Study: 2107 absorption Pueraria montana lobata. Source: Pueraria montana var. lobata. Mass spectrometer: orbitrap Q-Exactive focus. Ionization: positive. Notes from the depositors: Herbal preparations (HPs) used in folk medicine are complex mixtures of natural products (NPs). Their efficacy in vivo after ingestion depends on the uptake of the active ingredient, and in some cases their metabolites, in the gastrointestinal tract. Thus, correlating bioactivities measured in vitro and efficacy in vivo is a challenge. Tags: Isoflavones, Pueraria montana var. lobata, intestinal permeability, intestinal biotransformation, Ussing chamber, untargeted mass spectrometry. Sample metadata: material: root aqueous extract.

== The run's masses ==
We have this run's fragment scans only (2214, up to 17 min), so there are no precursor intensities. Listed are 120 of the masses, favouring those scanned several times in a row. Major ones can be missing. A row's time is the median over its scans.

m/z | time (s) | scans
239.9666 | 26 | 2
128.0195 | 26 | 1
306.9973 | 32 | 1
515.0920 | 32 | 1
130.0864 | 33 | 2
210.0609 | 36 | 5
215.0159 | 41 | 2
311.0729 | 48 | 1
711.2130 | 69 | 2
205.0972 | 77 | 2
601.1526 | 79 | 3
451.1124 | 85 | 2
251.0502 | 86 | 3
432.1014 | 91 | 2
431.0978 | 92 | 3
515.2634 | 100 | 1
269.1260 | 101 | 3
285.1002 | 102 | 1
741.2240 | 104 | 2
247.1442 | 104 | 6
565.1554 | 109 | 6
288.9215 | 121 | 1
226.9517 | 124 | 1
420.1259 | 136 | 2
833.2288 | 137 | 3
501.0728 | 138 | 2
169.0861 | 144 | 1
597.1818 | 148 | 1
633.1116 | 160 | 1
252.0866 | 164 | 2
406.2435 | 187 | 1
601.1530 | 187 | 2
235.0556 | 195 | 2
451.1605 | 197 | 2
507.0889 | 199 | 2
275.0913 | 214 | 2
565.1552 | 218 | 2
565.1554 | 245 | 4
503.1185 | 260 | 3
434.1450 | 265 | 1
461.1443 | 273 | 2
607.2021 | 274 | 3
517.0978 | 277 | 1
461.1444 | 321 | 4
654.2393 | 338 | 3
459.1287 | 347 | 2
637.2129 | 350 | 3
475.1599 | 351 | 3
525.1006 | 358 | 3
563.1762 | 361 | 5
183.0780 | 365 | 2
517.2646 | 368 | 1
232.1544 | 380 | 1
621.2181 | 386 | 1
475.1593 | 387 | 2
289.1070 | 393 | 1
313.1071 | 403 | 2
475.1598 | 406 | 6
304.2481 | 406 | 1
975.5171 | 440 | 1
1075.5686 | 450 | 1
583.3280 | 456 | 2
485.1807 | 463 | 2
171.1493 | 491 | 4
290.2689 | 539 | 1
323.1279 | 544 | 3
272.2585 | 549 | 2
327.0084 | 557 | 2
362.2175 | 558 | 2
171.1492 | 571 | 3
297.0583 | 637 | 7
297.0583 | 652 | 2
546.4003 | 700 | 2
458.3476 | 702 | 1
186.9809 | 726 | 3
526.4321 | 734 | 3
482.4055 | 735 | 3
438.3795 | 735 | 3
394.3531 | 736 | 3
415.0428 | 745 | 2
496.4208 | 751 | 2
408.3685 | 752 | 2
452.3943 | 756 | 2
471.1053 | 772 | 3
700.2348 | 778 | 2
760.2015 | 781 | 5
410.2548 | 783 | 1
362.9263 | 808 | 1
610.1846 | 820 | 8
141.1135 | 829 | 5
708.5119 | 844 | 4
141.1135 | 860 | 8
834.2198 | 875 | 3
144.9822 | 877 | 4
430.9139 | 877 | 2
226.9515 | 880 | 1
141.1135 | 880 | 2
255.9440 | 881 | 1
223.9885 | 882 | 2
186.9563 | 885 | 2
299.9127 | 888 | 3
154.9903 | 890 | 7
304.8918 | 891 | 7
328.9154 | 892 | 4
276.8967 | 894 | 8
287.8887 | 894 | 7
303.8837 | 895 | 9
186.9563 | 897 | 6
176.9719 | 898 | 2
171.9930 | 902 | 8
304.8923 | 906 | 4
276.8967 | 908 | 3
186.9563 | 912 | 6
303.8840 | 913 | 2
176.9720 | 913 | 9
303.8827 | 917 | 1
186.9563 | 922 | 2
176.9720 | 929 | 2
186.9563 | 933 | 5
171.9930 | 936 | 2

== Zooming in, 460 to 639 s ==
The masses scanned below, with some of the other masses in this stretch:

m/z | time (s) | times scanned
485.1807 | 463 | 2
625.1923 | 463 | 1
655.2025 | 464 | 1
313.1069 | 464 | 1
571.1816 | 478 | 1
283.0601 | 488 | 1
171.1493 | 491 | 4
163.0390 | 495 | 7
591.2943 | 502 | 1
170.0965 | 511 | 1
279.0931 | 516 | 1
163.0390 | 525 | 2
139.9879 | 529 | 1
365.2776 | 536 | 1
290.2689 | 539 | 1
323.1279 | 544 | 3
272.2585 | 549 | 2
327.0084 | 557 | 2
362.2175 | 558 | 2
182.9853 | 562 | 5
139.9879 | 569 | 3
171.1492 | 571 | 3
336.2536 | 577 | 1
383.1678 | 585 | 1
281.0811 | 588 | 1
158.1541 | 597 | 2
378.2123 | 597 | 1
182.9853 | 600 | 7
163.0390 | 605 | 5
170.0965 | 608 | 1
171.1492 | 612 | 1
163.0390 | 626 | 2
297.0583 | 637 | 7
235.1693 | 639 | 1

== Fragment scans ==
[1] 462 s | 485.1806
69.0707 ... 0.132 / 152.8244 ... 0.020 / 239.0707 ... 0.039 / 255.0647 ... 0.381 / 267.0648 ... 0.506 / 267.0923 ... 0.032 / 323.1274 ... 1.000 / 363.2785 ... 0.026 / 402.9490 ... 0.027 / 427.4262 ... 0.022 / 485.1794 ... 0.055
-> C26H29O9+; most likely C26H28O9 as [M+H]+. No structure assigned. Likely class: Isoflavonoids.
Structure candidates for C26H28O9 [M+H]+, most likely first: CC(C)=CCc1cc(-c2coc3cc(OC4OC(CO)C(O)C(O)C4O)ccc3c2=O)ccc1O (in silico) (0.15); something else (0.85)
Assigned peaks: 69.0707 C5H9+; 255.0647 C15H11O4+; 267.0648 C16H11O4+; 323.1274 C20H19O4+ (C6H10O5 lost); 485.1794 C26H29O9+ (precursor)

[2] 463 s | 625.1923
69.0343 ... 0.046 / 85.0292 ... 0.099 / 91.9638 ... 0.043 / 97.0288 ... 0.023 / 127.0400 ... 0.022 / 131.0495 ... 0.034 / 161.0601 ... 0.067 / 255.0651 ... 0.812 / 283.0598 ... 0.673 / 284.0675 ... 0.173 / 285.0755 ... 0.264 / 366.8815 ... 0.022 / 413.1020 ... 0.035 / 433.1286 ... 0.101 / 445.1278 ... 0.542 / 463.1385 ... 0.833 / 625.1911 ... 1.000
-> C32H33O13+; most likely C32H32O13 as [M+H]+. No structure assigned. Likely class: Isoflavonoids.
Structure candidates for C32H32O13 [M+H]+, most likely first: COc1ccc(-c2coc3c4c(ccc3c2=O)OC(c2ccc(O)c(OC)c2)C(COC2OC(CO)C(O)C(O)C2O)O4)cc1 (in silico) (0.15); something else (0.85)
Assigned peaks: 69.0343 C4H5O+; 85.0292 C4H5O2+; 131.0495 C9H7O+; 161.0601 C10H9O2+; 255.0651 C15H11O4+; 283.0598 C16H11O5+; 284.0675 C16H12O5+•; 285.0755 C16H13O5+; 413.1020 C25H17O6+; 433.1286 C25H21O7+ (C7H12O6 lost); 445.1278 C26H21O7+ (C6H12O6 lost); 463.1385 C26H23O8+ (C6H10O5 lost); 625.1911 C32H33O13+ (precursor)

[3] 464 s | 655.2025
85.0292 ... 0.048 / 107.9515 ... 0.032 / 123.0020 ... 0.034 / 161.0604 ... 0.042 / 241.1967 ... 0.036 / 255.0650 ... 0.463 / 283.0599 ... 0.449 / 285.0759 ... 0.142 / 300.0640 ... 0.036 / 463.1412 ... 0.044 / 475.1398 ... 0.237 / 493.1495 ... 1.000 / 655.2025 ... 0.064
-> C33H35O14+; most likely C33H34O14 as [M+H]+. No structure assigned. Likely class: Isoflavonoids.
Structure candidates for C33H34O14 [M+H]+, most likely first: COc1ccc(-c2coc3c4c(ccc3c2=O)OC(c2cc(OC)c(O)c(OC)c2)C(COC2OC(CO)C(O)C(O)C2O)O4)cc1 (in silico) (0.11); COc1ccc(-c2coc3c4c(ccc3c2=O)OC(c2cc(OC)c(OC3OC(CO)C(O)C(O)C3O)c(OC)c2)C(CO)O4)cc1 (in silico) (0.06); something else (0.83)
Assigned peaks: 85.0292 C4H5O2+; 161.0604 C10H9O2+; 255.0650 C15H11O4+; 283.0599 C16H11O5+; 285.0759 C16H13O5+; 475.1398 C27H23O8+ (C6H12O6 lost); 493.1495 C27H25O9+ (C6H10O5 lost); 655.2025 C33H35O14+ (precursor)

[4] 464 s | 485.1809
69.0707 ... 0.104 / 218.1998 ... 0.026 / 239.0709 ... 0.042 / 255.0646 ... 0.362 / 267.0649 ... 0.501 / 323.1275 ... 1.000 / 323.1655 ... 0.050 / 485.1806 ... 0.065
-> C26H29O9+; most likely C26H28O9 as [M+H]+. No structure assigned. Likely class: Isoflavonoids.
Structure candidates for C26H28O9 [M+H]+, most likely first: CC(C)=CCc1cc(-c2coc3cc(OC4OC(CO)C(O)C(O)C4O)ccc3c2=O)ccc1O (in silico) (0.15); something else (0.85)
Assigned peaks: 69.0707 C5H9+; 239.0709 C15H11O3+; 255.0646 C15H11O4+; 267.0649 C16H11O4+; 323.1275 C20H19O4+ (C6H10O5 lost); 485.1806 C26H29O9+ (precursor)

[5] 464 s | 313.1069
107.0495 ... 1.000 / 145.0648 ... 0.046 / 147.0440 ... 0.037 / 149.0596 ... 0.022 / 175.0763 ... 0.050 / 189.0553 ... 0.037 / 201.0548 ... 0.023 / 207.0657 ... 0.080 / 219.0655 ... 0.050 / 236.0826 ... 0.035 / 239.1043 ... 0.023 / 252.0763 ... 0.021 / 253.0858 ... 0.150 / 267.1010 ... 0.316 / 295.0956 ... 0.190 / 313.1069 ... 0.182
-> The ion is C18H17O5+.
Structure candidates for C18H16O5 [M+H]+, most likely first: Puerol B, COc1ccc(C2=CC(=O)OC2Cc2ccc(O)cc2)c(O)c1 (0.09); COc1cc(O)ccc1C1=CC(=O)OC1Cc1ccc(O)cc1 (0.07); COC1=C(c2ccc(O)cc2)C(Cc2ccc(O)cc2)OC1=O (0.04); something else (0.80)
Assigned peaks: 107.0495 C7H7O+; 145.0648 C10H9O+ (C8H8O4 lost); 175.0763 C11H11O2+ (C7H6O3 lost); 207.0657 C11H11O4+ (C7H6O lost); 219.0655 C12H11O4+ (C6H6O lost); 253.0858 C16H13O3+ (C2H4O2 lost); 267.1010 C17H15O3+ (CH2O2 lost); 295.0956 C18H15O4+ (H2O lost); 313.1069 C18H17O5+ (precursor)

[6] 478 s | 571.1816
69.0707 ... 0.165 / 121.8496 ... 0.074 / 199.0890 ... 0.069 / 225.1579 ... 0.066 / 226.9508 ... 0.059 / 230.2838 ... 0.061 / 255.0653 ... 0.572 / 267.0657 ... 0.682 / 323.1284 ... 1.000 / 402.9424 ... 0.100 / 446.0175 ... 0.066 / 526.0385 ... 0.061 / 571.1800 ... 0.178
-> Best ion formula, uncertain: C29H31O12+.
Assigned peaks: 69.0707 C5H9+; 255.0653 C15H11O4+; 267.0657 C16H11O4+; 323.1284 C20H19O4+; 571.1800 C29H31O12+ (precursor)

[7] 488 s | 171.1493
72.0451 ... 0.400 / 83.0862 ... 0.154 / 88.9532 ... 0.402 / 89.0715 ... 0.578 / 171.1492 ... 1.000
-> C9H19N2O+; most likely C9H18N2O as [M+H]+. No structure assigned.
Structure candidates for C9H18N2O [M+H]+, most likely first: 3-Cyclohexyl-1,1-dimethylurea, CN(C)C(=O)NC1CCCCC1 (0.13); 3-(cyclohexylamino)propanamide, NC(=O)CCNC1CCCCC1 (0.04); 1-amino-3-(cyclohexylamino)propan-2-one, NCC(=O)CNC1CCCCC1 (in silico) (0.03); something else (0.80)
Assigned peaks: 72.0451 C3H6NO+ (C6H13N lost); 83.0862 C6H11+ (C3H8N2O lost); 89.0715 C3H9N2O+ (C6H10 lost); 171.1492 C9H19N2O+ (precursor)

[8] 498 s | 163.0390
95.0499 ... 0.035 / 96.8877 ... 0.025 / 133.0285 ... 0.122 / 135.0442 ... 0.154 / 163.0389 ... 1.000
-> C9H7O3+; most likely C9H6O3 as [M+H]+. No structure assigned.
Structure candidates, most likely first: 4-Methylphthalic anhydride, Cc1ccc2c(c1)C(=O)OC2=O as [M+H]+ (0.43); 3-hydroxy-4-methoxy-3H-2-benzofuran-1-one, COc1cccc2c1C(O)OC2=O as [M+H-H2O]+ (0.06); something else (0.51)
Assigned peaks: 133.0285 C8H5O2+ (CH2O lost); 135.0442 C8H7O2+ (CO lost); 163.0389 C9H7O3+ (precursor)

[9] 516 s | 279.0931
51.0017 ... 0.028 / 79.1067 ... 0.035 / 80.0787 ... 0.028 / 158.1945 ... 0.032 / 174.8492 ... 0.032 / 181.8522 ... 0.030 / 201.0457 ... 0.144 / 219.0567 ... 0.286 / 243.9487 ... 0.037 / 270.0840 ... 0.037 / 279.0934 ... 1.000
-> Best ion formula, uncertain: C18H16OP+.

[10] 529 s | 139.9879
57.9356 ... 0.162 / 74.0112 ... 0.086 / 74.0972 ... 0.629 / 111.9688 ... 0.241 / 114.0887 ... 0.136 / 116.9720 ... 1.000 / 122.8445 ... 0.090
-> Likely inorganic or metal-containing ion.

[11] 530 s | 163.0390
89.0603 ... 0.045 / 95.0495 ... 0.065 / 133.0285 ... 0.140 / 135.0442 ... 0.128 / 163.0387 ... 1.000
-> C9H7O3+; most likely C9H6O3 as [M+H]+. No structure assigned.
Structure candidates, most likely first: 4-Methylphthalic anhydride, Cc1ccc2c(c1)C(=O)OC2=O as [M+H]+ (0.43); 3-hydroxy-4-methoxy-3H-2-benzofuran-1-one, COc1cccc2c1C(O)OC2=O as [M+H-H2O]+ (0.06); 3-hydroxy-7-methoxy-3H-2-benzofuran-1-one, COc1cccc2c1C(=O)OC2O as [M+H-H2O]+ (0.05); something else (0.46)
Assigned peaks: 133.0285 C8H5O2+ (CH2O lost); 135.0442 C8H7O2+ (CO lost); 163.0387 C9H7O3+ (precursor)

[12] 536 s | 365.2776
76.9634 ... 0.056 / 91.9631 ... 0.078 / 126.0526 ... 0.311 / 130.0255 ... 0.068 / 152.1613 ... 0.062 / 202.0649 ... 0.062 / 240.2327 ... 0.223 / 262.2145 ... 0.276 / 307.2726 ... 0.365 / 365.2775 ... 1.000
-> [M+Na]+ of C19H38N2O3: Lauramidopropyl betaine, CCCCCCCCCCCC(=O)NCCC[N+](C)(C)CC(=O)[O-], or an isomer much like it. Likely class: Carboxylic acids and derivatives.
Assigned peaks: 126.0526 C4H9NNaO2+; 240.2327 C15H30NO+ (C4H8NNaO2 lost); 262.2145 C15H29NNaO+ (C4H9NO2 lost); 307.2726 C17H36N2NaO+ (C2H2O2 lost); 365.2775 C19H38N2NaO3+ (precursor)

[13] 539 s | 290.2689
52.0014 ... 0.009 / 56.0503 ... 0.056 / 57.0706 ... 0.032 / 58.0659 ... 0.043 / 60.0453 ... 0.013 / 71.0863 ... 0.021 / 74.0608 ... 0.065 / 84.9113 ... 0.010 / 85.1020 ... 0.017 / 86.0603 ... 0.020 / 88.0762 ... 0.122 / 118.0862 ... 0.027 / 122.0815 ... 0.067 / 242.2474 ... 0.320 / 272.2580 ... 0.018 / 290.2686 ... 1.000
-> C16H36NO3+; most likely C16H35NO3 as [M+H]+. No structure assigned. Likely class: Organonitrogen compounds.
Structure candidates for C16H35NO3 [M+H]+, most likely first: N,N-bis(2-hydroxyethyl)dodecan-1-amine oxide, CCCCCCCCCCCC[N+]([O-])(CCO)CCO (0.49); something else (0.51)
Assigned peaks: 56.0503 C3H6N+; 57.0706 C4H9+; 58.0659 C3H8N+; 60.0453 C2H6NO+; 71.0863 C5H11+; 74.0608 C3H8NO+; 85.1020 C6H13+; 86.0603 C4H8NO+; 88.0762 C4H10NO+; 118.0862 C5H12NO2+ (C11H24O lost); 122.0815 C4H12NO3+ (C12H24 lost); 242.2474 C15H32NO+ (CH4O2 lost); 272.2580 C16H34NO2+ (H2O lost); 290.2686 C16H36NO3+ (precursor)

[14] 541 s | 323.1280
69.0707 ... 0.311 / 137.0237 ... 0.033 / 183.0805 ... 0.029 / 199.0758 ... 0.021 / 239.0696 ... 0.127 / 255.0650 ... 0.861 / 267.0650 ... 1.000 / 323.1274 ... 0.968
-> Neutral formula C20H18O4 ([M+H]+); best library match neobavaisoflavone, SMILES CC(C)=CCc1cc(-c2coc3cc(O)ccc3c2=O)ccc1O. Class: Phenylpropanoids and polyketides / Isoflavonoids.
Assigned peaks: 69.0707 C5H9+ (*CC=C(C)C); 137.0237 C7H5O3+ (C13H14O lost); 183.0805 C13H11O+ (C7H8O3 lost); 199.0758 C13H11O2+ (C7H8O2 lost); 239.0696 C15H11O3+ (C5H8O lost); 255.0650 C15H11O4+ (*c1cc(-c2coc3cc(O)ccc3c2=O)ccc1O); 267.0650 C16H11O4+ (*Cc1cc(-c2coc3cc(O)ccc3c2=O)ccc1O); 323.1274 C20H19O4+ (precursor)

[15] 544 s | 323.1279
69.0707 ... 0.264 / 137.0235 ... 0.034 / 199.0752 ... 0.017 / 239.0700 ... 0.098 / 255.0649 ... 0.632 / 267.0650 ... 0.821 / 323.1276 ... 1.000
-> neobavaisoflavone, C20H18O4, [M+H]+, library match (level 2). SMILES CC(C)=CCc1cc(-c2coc3cc(O)ccc3c2=O)ccc1O. Class: Phenylpropanoids and polyketides > Isoflavonoids.
Assigned peaks: 69.0707 C5H9+ (*CC=C(C)C); 137.0235 C7H5O3+ (C13H14O lost); 199.0752 C13H11O2+ (C7H8O2 lost); 239.0700 C15H11O3+ (C5H8O lost); 255.0649 C15H11O4+ (*c1cc(-c2coc3cc(O)ccc3c2=O)ccc1O); 267.0650 C16H11O4+ (*Cc1cc(-c2coc3cc(O)ccc3c2=O)ccc1O); 323.1276 C20H19O4+ (precursor)

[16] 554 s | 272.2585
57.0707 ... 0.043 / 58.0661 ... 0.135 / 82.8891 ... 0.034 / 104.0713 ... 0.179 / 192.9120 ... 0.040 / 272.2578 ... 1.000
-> C16H34NO2+; most likely C16H33NO2 as [M+H]+. No structure assigned. Likely class: Carboxylic acids and derivatives.
Structure candidates, most likely first: 2-(Dodecyldimethylammonio)acetate, CCCCCCCCCCCC[N+](C)(C)CC(=O)[O-] as [M+H]+ (0.37); dodecyl 2-(dimethylamino)acetate, CCCCCCCCCCCCOC(=O)CN(C)C as [M+H]+ (0.07); Dodecyl methacrylate, C=C(C)C(=O)OCCCCCCCCCCCC as [M+NH4]+ (0.05); something else (0.51)
Assigned peaks: 57.0707 C4H9+; 58.0661 C3H8N+; 104.0713 C4H10NO2+ (C12H24 lost); 272.2578 C16H34NO2+ (precursor)

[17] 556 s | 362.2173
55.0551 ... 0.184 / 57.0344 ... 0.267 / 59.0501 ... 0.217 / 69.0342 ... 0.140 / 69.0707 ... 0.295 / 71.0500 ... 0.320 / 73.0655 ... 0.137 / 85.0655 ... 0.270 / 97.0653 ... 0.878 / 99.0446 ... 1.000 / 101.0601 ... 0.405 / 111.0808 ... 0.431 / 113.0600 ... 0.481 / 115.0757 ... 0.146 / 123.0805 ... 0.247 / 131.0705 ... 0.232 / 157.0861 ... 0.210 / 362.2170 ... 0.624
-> C17H32NO7+; most likely C17H28O7 as [M+NH4]+. No structure assigned.
Assigned peaks: 55.0551 C4H7+; 57.0344 C3H5O+; 59.0501 C3H7O+; 69.0342 C4H5O+; 69.0707 C5H9+; 71.0500 C4H7O+; 73.0655 C4H9O+; 85.0655 C5H9O+; 97.0653 C6H9O+; 99.0446 C5H7O2+; 101.0601 C5H9O2+; 111.0808 C7H11O+; 113.0600 C6H9O2+; 115.0757 C6H11O2+; 123.0805 C8H11O+; 131.0705 C6H11O3+; 157.0861 C8H13O3+; 362.2170 C17H32NO7+ (precursor)

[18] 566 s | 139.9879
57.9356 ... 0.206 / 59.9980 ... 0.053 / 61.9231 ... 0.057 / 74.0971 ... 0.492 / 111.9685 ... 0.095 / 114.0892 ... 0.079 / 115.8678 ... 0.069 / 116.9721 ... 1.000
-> Likely inorganic or metal-containing ion.

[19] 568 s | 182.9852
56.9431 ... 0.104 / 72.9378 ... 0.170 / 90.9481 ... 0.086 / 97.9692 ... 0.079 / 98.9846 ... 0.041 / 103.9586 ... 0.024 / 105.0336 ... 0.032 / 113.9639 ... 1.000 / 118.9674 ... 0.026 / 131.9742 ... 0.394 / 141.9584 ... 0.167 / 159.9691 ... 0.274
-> Likely inorganic or metal-containing ion.

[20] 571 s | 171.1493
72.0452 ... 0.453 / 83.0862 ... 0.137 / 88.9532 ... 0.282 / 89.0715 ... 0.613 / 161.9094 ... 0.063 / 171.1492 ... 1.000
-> C9H19N2O+; most likely C9H18N2O as [M+H]+. No structure assigned.
Structure candidates for C9H18N2O [M+H]+, most likely first: 3-Cyclohexyl-1,1-dimethylurea, CN(C)C(=O)NC1CCCCC1 (0.13); 3-(cyclohexylamino)propanamide, NC(=O)CCNC1CCCCC1 (0.04); something else (0.83)
Assigned peaks: 72.0452 C3H6NO+ (C6H13N lost); 83.0862 C6H11+ (C3H8N2O lost); 89.0715 C3H9N2O+ (C6H10 lost); 171.1492 C9H19N2O+ (precursor)

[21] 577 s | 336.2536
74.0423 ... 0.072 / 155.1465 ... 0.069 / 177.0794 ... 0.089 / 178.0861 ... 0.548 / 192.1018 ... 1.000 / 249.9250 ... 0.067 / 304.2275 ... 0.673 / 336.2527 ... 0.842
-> C20H34NO3+; most likely C20H33NO3 as [M+H]+. No structure assigned.
Structure candidates for C20H33NO3 [M+H]+, most likely first: CCCCCCCCC1CCC(OC)c2[nH]c(C)c(OC)c(=O)c21 (0.19); CCCCCCCCC1CCCc2c1c(=O)c(OC)c(C)n2OC (0.09); something else (0.72)
Assigned peaks: 178.0861 C10H12NO2+ (C10H22O lost); 192.1018 C11H14NO2+ (C9H20O lost); 304.2275 C19H30NO2+ (CH4O lost); 336.2527 C20H34NO3+ (precursor)

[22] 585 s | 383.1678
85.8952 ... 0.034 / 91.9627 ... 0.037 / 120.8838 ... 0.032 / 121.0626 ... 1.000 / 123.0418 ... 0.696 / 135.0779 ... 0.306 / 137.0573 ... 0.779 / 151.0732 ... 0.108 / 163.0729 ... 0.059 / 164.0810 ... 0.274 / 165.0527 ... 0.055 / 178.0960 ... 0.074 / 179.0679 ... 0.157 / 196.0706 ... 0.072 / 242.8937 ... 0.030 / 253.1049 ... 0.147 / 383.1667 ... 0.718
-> Formula candidates: C17H28NaO8+ 0.51. If right, neutral C17H28O8, [M+Na]+. Under C17H28NaO8+: fragment formulas: 253.1049 C11H18NaO5+, 179.0679 C8H12NaO3+, 165.0527 C7H10NaO3+, 163.0729 C8H12NaO2+, 151.0732 C7H12NaO2+, 137.0573 C6H10NaO2+, 135.0779 C7H12NaO+, 123.0418 C5H8NaO2+, 121.0626 C6H10NaO+. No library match.

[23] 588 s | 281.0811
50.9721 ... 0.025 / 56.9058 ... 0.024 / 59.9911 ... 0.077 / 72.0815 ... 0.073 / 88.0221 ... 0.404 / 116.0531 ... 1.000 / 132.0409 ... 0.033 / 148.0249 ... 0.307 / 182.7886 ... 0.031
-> Likely S-(diethylcarbamothioylsulfanyl) N,N-diethylcarbamothioate, CCN(CC)C(=O)SSC(=S)N(CC)CC (C10H20N2OS3, [M+H]+).
Structure candidates for C10H20N2OS3 [M+H]+, most likely first: S-(diethylcarbamothioylsulfanyl) N,N-diethylcarbamothioate, CCN(CC)C(=O)SSC(=S)N(CC)CC (0.73); something else (0.27)
Assigned peaks: 59.9911 CH2NS+; 72.0815 C4H10N+ (*N(CC)CC); 88.0221 C3H6NS+ (C7H15NOS2 lost); 116.0531 C5H10NS+ (*C(=S)N(CC)CC); 148.0249 C5H10NS2+ (*SC(=S)N(CC)CC)

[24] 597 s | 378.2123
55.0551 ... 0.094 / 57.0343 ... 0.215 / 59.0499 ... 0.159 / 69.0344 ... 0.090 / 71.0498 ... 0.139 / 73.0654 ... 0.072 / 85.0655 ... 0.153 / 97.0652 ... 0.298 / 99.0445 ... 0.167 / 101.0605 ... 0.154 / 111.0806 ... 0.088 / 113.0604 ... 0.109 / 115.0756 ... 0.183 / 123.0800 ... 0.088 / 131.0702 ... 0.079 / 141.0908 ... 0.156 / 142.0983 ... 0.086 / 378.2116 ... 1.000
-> The ion is C17H32NO8+.
Structure candidates for C17H28O8 [M+NH4]+, most likely first: C(OCC(COCC1CO1)(COCC1CO1)COCC1CO1)C1CO1 (0.23); something else (0.77)
Assigned peaks: 55.0551 C4H7+; 57.0343 C3H5O+; 59.0499 C3H7O+; 69.0344 C4H5O+; 71.0498 C4H7O+; 73.0654 C4H9O+; 85.0655 C5H9O+; 97.0652 C6H9O+; 99.0445 C5H7O2+; 101.0605 C5H9O2+; 111.0806 C7H11O+; 113.0604 C6H9O2+; 115.0756 C6H11O2+; 123.0800 C8H11O+; 131.0702 C6H11O3+; 141.0908 C8H13O2+; 378.2116 C17H32NO8+ (precursor)

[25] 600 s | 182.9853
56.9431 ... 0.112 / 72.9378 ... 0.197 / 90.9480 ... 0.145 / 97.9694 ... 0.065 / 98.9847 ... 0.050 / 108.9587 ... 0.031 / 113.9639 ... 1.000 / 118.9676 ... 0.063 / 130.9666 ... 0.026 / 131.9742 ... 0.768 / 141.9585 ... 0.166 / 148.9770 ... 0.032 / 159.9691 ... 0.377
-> Likely inorganic or metal-containing ion.

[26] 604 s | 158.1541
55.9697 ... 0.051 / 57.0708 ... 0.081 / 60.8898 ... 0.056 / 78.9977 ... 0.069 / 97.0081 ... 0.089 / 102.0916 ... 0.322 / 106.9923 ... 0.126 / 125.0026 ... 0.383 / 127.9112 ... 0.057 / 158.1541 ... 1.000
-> C9H20NO+; most likely C9H19NO as [M+H]+. No structure assigned.

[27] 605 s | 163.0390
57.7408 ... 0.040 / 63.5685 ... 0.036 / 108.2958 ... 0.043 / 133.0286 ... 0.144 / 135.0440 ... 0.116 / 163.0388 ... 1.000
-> The ion is C9H7O3+.
Assigned peaks: 133.0286 C8H5O2+ (CH2O lost); 135.0440 C8H7O2+ (CO lost); 163.0388 C9H7O3+ (precursor)

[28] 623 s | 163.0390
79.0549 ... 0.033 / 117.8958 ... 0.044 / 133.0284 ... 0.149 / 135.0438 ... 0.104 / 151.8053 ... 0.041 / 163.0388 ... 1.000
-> C9H7O3+; most likely C9H6O3 as [M+H]+. No structure assigned.
Structure candidates for C9H6O3 [M+H]+, most likely first: 4-Methylphthalic anhydride, Cc1ccc2c(c1)C(=O)OC2=O (0.49); 2-methyl-1-benzofuran-4,5-dione, Cc1cc2c(o1)C=CC(=O)C2=O (0.18); 1a,7b-dihydrooxireno[2,3-c]isochromen-3-one, O=C1OC2OC2c2ccccc21 (0.10); something else (0.23)
Assigned peaks: 79.0549 C6H7+ (C3O3 lost); 133.0284 C8H5O2+ (CH2O lost); 135.0438 C8H7O2+ (CO lost); 163.0388 C9H7O3+ (precursor)

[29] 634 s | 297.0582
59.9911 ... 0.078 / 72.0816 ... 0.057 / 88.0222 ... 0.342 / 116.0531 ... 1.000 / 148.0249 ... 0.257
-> Best ion formula, uncertain: C9H17N2O5S2+. This scan alone may not settle the call.
Assigned peaks: 59.9911 CH2NS+; 72.0816 C4H10N+; 88.0222 C3H6NS+; 116.0531 C5H10NS+ (C4H7NO5S lost)

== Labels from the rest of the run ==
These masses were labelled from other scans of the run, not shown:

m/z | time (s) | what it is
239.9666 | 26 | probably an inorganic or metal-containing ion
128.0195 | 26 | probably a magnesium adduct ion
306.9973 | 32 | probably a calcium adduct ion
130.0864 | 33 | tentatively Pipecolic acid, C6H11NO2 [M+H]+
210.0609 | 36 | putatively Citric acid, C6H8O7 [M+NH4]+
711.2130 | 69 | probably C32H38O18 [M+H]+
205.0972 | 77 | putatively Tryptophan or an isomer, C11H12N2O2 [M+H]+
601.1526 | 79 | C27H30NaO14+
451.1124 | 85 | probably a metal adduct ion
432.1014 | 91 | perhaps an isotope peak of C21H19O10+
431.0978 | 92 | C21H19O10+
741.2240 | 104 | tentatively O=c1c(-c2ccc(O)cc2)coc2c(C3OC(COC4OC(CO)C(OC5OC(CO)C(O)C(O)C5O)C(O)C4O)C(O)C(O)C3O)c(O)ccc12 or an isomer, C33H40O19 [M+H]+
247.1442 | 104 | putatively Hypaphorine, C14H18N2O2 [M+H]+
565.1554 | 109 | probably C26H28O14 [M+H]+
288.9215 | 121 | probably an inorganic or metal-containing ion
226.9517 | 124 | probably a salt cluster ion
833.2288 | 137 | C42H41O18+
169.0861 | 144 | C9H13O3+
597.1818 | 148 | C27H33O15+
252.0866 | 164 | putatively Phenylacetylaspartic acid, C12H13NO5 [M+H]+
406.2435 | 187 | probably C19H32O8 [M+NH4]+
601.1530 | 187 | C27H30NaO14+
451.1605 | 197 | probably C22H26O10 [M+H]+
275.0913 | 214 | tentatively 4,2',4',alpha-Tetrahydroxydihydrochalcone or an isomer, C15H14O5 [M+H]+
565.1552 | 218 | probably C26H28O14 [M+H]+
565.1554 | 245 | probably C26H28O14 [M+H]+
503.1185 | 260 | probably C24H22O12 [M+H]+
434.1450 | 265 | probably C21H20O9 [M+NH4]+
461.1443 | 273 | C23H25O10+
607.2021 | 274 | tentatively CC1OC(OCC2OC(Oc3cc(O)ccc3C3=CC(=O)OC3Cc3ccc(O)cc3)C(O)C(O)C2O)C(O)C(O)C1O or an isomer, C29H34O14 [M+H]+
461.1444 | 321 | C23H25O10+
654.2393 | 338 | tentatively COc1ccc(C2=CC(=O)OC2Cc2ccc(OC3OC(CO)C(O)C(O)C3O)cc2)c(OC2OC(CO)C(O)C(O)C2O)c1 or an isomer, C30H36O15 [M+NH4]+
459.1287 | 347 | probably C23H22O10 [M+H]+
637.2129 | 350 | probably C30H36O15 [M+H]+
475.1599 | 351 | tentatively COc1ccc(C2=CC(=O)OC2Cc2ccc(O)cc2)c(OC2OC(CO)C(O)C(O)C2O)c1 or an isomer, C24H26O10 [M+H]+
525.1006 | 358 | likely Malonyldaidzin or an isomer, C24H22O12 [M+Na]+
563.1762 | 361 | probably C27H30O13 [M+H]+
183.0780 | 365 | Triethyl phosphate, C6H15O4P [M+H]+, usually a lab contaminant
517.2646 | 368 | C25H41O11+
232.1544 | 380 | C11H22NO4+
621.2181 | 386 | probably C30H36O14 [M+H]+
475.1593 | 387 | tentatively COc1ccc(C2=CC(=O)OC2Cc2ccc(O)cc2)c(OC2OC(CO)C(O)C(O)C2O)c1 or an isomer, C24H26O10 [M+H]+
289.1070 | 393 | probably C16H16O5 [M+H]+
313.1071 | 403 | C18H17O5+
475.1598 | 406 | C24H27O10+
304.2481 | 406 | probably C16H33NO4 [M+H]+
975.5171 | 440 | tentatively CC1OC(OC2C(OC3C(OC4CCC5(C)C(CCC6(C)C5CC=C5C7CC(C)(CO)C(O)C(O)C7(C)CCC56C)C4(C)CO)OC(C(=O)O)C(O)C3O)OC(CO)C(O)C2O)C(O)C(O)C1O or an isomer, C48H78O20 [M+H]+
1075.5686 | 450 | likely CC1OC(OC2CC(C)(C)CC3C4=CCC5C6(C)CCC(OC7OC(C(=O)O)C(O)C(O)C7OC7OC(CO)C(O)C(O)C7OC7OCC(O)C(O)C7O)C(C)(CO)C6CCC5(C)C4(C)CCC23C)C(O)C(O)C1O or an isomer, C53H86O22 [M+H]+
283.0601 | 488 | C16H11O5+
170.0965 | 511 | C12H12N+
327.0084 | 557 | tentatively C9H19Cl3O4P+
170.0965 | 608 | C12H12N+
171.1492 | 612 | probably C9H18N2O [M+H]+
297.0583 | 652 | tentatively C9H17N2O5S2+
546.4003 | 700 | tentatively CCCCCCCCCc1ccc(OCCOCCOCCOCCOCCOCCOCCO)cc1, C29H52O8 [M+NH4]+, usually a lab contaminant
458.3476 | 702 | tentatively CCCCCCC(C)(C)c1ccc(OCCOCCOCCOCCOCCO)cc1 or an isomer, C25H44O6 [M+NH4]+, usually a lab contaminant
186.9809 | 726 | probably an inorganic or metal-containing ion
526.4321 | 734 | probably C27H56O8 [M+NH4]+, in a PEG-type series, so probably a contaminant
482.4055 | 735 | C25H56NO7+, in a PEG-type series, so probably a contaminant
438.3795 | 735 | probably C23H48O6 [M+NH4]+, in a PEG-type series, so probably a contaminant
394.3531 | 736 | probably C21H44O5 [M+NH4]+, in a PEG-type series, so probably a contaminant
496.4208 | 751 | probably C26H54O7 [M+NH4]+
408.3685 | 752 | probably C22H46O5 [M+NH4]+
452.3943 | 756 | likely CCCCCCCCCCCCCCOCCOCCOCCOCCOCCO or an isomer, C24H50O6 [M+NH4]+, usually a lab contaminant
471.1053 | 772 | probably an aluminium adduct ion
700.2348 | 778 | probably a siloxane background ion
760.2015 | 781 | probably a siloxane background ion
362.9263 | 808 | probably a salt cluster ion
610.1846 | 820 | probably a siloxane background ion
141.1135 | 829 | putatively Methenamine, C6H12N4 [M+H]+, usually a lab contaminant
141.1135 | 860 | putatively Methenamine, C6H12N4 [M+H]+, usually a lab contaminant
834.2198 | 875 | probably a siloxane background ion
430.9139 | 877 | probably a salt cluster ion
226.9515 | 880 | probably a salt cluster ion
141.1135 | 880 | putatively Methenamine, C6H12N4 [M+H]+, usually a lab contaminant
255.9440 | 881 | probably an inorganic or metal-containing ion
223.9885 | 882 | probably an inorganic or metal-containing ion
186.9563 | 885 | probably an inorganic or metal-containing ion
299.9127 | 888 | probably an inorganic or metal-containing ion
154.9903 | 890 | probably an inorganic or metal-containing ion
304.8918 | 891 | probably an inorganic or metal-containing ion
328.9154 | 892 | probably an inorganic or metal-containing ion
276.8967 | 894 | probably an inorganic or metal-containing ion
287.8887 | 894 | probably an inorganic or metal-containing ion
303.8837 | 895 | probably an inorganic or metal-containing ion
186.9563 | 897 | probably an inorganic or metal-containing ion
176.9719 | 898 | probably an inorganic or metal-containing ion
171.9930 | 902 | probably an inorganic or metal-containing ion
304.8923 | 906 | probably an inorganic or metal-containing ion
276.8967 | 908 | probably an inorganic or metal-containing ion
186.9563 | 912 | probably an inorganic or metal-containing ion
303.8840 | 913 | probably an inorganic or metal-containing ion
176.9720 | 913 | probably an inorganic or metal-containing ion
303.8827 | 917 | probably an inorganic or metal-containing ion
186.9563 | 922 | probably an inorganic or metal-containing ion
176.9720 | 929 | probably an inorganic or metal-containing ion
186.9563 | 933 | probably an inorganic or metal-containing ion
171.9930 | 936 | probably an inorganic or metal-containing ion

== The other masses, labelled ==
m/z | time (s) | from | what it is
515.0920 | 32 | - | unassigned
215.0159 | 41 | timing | probably [M+Na]+ of the molecule that gives 210.0609 (putatively Citric acid)
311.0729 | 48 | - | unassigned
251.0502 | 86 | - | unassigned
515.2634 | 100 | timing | probably [2M+Na]+ of the molecule that gives 247.1442 (putatively Hypaphorine)
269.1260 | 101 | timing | probably [M+Na]+ of the molecule that gives 247.1442 (putatively Hypaphorine)
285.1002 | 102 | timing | probably [M+K]+ of the molecule that gives 247.1442 (putatively Hypaphorine)
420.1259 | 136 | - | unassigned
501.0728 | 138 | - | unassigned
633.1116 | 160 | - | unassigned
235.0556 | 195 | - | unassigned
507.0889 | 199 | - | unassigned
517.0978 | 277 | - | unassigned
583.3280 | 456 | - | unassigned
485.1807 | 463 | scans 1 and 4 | probably C26H28O9 [M+H]+
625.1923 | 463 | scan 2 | probably C32H32O13 [M+H]+
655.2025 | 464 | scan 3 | probably C33H34O14 [M+H]+
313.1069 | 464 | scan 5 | C18H17O5+
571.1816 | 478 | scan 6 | tentatively C29H31O12+
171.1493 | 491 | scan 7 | probably C9H18N2O [M+H]+
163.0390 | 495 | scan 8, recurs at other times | probably C9H6O3 [M+H]+ (perhaps background, or a peak's tail)
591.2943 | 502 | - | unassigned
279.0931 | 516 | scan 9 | tentatively C18H16OP+
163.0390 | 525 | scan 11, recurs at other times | probably C9H6O3 [M+H]+ (perhaps background, or a peak's tail)
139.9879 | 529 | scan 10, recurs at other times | probably an inorganic or metal-containing ion (perhaps background, or a peak's tail)
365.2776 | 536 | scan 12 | Lauramidopropyl betaine or an isomer, C19H38N2O3 [M+Na]+, usually a lab contaminant
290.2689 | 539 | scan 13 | probably C16H35NO3 [M+H]+
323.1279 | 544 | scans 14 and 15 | putatively neobavaisoflavone, C20H18O4 [M+H]+
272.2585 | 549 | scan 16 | probably C16H33NO2 [M+H]+
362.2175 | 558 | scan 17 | probably C17H28O7 [M+NH4]+
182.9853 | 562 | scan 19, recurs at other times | probably an inorganic or metal-containing ion (perhaps background, or a peak's tail)
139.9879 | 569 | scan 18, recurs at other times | probably an inorganic or metal-containing ion (perhaps background, or a peak's tail)
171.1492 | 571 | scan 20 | probably C9H18N2O [M+H]+
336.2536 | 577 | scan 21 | probably C20H33NO3 [M+H]+
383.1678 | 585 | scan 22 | unassigned
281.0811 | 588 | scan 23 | likely S-(diethylcarbamothioylsulfanyl) N,N-diethylcarbamothioate, C10H20N2OS3 [M+H]+, usually a lab contaminant
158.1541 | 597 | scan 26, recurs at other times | probably C9H19NO [M+H]+ (perhaps background, or a peak's tail)
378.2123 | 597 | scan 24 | C17H32NO8+
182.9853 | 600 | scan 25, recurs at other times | probably an inorganic or metal-containing ion (perhaps background, or a peak's tail)
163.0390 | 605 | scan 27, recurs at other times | C9H7O3+ (perhaps background, or a peak's tail)
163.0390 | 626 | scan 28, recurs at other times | probably C9H6O3 [M+H]+ (perhaps background, or a peak's tail)
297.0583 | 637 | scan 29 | tentatively C9H17N2O5S2+
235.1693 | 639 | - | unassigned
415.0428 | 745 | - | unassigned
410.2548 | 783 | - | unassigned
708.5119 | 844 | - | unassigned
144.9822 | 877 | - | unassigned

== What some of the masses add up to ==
- At 36 s, 2 masses probably come from one molecule, putatively Citric acid (C6H8O7): 210.0609 [M+NH4]+ and 215.0159 [M+Na]+.
- At 104 s, 4 masses probably come from one molecule, putatively Hypaphorine (C14H18N2O2): 247.1442 [M+H]+, 269.1260 [M+Na]+, 285.1002 [M+K]+ and 515.2634 [2M+Na]+.